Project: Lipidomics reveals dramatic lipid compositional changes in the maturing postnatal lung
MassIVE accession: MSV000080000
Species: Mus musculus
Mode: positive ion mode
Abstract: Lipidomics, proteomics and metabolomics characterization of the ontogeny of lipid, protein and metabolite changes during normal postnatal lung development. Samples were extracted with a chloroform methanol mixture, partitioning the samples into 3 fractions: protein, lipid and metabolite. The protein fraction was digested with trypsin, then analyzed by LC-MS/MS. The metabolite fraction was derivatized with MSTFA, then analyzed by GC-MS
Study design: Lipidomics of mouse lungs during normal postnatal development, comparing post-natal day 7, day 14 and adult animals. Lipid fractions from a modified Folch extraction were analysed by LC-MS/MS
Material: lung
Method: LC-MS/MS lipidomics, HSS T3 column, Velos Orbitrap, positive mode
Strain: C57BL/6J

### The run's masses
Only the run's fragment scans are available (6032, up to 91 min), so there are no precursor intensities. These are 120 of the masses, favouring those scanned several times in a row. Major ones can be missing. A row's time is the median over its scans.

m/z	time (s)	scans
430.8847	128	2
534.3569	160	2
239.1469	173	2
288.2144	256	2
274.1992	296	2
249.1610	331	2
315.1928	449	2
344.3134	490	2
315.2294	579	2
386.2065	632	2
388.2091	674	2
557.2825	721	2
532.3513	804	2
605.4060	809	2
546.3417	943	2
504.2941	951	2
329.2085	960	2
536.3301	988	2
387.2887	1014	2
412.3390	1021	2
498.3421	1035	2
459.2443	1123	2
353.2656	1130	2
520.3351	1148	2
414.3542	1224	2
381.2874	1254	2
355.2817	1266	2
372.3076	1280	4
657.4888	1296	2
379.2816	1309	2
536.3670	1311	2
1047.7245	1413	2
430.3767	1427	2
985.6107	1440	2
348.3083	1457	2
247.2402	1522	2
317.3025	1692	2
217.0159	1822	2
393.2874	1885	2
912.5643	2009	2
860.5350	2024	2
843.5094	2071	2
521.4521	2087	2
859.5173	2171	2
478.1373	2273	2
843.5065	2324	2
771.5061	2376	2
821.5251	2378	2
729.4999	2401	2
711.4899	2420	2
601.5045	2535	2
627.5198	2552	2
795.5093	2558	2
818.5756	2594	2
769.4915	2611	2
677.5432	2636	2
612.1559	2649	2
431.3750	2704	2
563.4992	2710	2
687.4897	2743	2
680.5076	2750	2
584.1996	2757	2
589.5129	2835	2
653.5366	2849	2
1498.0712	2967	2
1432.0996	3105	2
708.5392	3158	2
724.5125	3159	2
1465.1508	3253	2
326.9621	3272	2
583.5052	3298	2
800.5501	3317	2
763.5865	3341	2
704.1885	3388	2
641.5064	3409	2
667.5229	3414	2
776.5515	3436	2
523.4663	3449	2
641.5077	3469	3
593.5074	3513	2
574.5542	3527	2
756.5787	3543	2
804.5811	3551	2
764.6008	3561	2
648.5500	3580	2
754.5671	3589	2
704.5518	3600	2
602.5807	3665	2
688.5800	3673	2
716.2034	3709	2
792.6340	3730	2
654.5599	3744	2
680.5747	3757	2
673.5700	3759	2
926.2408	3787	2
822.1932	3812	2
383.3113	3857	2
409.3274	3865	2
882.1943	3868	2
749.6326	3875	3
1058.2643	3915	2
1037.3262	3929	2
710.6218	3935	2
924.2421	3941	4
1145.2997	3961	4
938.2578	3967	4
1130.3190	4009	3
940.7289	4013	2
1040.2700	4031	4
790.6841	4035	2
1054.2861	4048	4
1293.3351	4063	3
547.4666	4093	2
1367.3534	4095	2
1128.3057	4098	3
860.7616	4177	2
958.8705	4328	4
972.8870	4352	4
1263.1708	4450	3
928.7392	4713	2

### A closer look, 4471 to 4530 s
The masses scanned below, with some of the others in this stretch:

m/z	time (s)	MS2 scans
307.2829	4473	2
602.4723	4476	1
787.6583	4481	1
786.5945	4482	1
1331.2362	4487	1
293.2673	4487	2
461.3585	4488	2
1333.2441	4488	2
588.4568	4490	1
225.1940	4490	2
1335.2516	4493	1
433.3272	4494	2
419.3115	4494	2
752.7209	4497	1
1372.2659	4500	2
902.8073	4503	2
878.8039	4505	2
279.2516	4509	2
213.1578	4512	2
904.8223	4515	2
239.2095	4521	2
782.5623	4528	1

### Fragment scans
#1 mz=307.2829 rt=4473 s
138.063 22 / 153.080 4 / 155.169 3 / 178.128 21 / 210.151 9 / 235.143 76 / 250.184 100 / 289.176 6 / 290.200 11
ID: Composition C18H35N4+; not identified further. A better scan would help confirm this. Some main peaks are unassigned, so the spectrum may be mixed.

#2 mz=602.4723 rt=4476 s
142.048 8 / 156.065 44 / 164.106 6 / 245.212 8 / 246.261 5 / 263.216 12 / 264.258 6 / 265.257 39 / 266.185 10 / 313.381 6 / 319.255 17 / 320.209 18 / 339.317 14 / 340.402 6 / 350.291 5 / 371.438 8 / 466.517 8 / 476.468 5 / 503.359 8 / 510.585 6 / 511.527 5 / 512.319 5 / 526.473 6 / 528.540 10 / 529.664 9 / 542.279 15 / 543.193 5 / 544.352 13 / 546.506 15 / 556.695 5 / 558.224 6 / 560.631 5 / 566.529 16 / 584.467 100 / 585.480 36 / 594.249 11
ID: Ion formula probably C37H64NO5+.

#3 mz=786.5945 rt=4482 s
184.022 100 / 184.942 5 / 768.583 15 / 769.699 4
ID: Ion formula probably C44H85NO8P+. Likely class: Glycerophospholipids.
Annotated peaks:
184.022: C7H6NO5+
768.583: C44H83NO7P+

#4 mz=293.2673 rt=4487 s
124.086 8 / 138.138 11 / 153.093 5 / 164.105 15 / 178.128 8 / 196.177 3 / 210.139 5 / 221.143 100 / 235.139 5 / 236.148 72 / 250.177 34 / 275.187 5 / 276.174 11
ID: Composition C17H33N4+; not identified further. A better scan would help confirm this. Some main peaks are unassigned, so the spectrum may be mixed.

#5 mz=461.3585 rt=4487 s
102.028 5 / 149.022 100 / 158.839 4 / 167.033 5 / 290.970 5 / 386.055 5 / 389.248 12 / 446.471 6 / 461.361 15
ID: Likely formula C29H48O4 ([M+H]+, ion C29H49O4+). Likely class: Benzene and substituted derivatives.
Ranked candidates for C29H48O4 [M+H]+:
1-O-decyl 2-O-undecyl benzene-1,2-dicarboxylate, CCCCCCCCCCCOC(=O)c1ccccc1C(=O)OCCCCCCCCCC 0.16
1-O-decyl 2-O-(9-methyldecyl) benzene-1,2-dicarboxylate, CCCCCCCCCCOC(=O)c1ccccc1C(=O)OCCCCCCCCC(C)C 0.06
2-O-heptan-2-yl 1-O-tetradecyl benzene-1,2-dicarboxylate, CCCCCCCCCCCCCCOC(=O)c1ccccc1C(=O)OC(C)CCCCC 0.06
1-O-hexadecyl 2-O-(3-methylbutyl) benzene-1,2-dicarboxylate, CCCCCCCCCCCCCCCCOC(=O)c1ccccc1C(=O)OCCC(C)C 0.05
CCCCCCCCCCCCCOC(=O)c1ccccc1C(=O)OC(C)CCCC(C)C 0.03
not listed 0.64
Annotated peaks:
149.022: C8H5O3+
167.033: C8H7O4+
461.361: C29H49O4+ precursor

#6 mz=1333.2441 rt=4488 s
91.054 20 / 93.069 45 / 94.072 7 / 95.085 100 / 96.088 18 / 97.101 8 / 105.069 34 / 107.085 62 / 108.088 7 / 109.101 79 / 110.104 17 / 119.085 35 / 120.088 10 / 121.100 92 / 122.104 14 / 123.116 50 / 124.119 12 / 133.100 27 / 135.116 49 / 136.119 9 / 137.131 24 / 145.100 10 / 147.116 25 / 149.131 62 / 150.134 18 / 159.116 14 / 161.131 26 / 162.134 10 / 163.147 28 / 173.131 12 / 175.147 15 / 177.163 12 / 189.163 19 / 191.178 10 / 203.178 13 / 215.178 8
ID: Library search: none. No confident formula. Small ions: 173.131 C13H17+, 163.147 C12H19+, 161.131 C12H17+, 159.116 C12H15+, 149.131 C11H17+, 147.116 C11H15+, 145.100 C11H13+, 137.131 C10H17+, 135.116 C10H15+, 133.100 C10H13+, 123.116 C9H15+, 121.100 C9H13+, 119.085 C9H11+, 109.101 C8H13+, 107.085 C8H11+, 105.069 C8H9+, 97.101 C7H13+, 95.085 C7H11+, 93.069 C7H9+, 91.054 C7H7+. Commonly read as 91.054 (benzyl or tropylium), though other structures fit.

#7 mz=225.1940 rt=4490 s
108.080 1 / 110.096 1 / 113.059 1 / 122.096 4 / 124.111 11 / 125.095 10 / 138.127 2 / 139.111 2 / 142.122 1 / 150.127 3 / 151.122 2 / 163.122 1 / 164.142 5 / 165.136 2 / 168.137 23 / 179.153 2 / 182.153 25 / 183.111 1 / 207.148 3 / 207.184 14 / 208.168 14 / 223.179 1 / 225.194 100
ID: Likely formula C13H24N2O ([M+H]+, ion C13H25N2O+).
Annotated peaks:
108.080: C7H10N+
110.096: C7H12N+
122.096: C8H12N+
124.111: C8H14N+
125.095: C8H13O+
138.127: C9H16N+
139.111: C9H15O+
142.122: C8H16NO+
150.127: C10H16N+
151.122: C9H15N2+
164.142: C11H18N+
168.137: C10H18NO+
179.153: C11H19N2+
182.153: C11H20NO+
207.184: C13H23N2+
208.168: C13H22NO+
225.194: C13H25N2O+ precursor

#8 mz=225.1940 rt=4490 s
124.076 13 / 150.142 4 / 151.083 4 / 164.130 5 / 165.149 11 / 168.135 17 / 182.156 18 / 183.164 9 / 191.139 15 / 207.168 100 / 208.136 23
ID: Composition C13H25N2O+; not identified further. A better scan would help confirm this. Some main peaks are unassigned, so the spectrum may be mixed.

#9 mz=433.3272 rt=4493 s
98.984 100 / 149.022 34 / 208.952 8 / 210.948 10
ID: Ion formula probably C27H45O4+. Some main peaks are unassigned, so the spectrum may be mixed.

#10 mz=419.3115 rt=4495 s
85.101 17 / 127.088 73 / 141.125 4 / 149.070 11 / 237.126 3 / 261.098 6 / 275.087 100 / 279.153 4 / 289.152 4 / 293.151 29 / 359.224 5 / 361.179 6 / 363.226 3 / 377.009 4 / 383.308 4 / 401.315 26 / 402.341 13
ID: Composition C26H43O4+; not identified further. A better scan would help confirm this. Some main peaks are unassigned, so the spectrum may be mixed.

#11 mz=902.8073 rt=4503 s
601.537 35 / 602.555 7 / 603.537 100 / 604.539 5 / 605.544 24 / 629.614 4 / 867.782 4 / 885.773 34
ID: Ion formula probably C57H108NO6+. A better scan would help confirm this.
Annotated peaks:
601.537: C36H73O6+

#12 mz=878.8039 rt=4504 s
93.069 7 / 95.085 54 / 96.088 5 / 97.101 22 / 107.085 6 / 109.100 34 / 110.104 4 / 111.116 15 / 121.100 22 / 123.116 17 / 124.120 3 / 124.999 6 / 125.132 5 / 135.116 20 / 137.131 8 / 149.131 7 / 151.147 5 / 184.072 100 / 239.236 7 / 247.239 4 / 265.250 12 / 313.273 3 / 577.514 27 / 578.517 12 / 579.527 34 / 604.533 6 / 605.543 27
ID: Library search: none. No confident formula. Small ions: 149.131 C11H17+, 137.131 C10H17+, 135.116 C10H15+, 123.116 C9H15+, 121.100 C9H13+, 111.116 C8H15+, 109.100 C8H13+, 107.085 C8H11+, 97.101 C7H13+, 95.085 C7H11+, 93.069 C7H9+.

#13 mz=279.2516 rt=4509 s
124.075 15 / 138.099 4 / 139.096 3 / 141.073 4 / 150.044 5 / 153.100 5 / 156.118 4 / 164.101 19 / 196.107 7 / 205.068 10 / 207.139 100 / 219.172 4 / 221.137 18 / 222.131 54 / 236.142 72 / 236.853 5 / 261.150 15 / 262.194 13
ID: Ion formula probably C16H31N4+. A better scan would help confirm this. Some main peaks are unassigned, so the spectrum may be mixed.

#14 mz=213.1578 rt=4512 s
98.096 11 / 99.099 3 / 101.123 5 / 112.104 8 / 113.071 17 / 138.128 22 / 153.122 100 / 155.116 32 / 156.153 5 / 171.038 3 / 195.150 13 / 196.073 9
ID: Ion formula probably C11H21N2O2+. Some main peaks are unassigned, so the spectrum may be mixed.

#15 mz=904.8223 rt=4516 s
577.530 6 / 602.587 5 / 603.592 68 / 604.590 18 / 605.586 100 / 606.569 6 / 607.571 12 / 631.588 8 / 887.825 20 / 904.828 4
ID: Ion formula probably C57H110NO6+. A better scan would help confirm this.

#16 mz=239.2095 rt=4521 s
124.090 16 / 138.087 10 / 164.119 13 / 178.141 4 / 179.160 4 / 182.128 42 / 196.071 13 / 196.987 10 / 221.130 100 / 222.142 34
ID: Composition C14H27N2O+; not identified further. A better scan would help confirm this. Some main peaks are unassigned, so the spectrum may be mixed.

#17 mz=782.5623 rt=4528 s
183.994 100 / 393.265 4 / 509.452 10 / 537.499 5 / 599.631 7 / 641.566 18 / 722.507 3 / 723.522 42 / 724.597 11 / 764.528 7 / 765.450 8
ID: Ion formula probably C44H81NO8P+. Likely class: Glycerophospholipids.
Annotated peaks:
509.452: C32H61O4+
537.499: C38H65O+

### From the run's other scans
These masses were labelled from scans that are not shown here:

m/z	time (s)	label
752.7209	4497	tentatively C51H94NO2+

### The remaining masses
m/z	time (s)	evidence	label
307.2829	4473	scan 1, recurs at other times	probably C18H35N4+ (the spectrum may be mixed) (perhaps background, or a peak's tail)
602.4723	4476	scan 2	tentatively C37H64NO5+
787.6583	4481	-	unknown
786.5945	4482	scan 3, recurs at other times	tentatively C44H85NO8P+ (perhaps background, or a peak's tail)
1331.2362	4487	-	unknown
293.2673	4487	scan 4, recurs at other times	probably C17H33N4+ (the spectrum may be mixed) (perhaps background, or a peak's tail)
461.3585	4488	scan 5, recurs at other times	probably C29H48O4 [M+H]+ (perhaps background, or a peak's tail)
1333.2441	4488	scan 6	unknown
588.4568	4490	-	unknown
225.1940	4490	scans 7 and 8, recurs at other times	probably C13H24N2O [M+H]+ (perhaps background, or a peak's tail)
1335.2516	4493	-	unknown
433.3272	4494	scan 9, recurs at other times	tentatively C27H45O4+ (the spectrum may be mixed) (perhaps background, or a peak's tail)
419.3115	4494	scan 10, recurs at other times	probably C26H43O4+ (the spectrum may be mixed) (perhaps background, or a peak's tail)
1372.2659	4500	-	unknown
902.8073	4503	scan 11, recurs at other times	tentatively C57H108NO6+ (perhaps background, or a peak's tail)
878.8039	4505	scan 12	unknown
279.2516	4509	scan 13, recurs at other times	tentatively C16H31N4+ (the spectrum may be mixed) (perhaps background, or a peak's tail)
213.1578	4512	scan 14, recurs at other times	tentatively C11H21N2O2+ (the spectrum may be mixed) (perhaps background, or a peak's tail)
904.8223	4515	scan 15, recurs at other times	tentatively C57H110NO6+ (perhaps background, or a peak's tail)
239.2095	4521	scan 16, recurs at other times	probably C14H27N2O+ (the spectrum may be mixed) (perhaps background, or a peak's tail)
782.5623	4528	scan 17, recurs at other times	tentatively C44H81NO8P+ (perhaps background, or a peak's tail)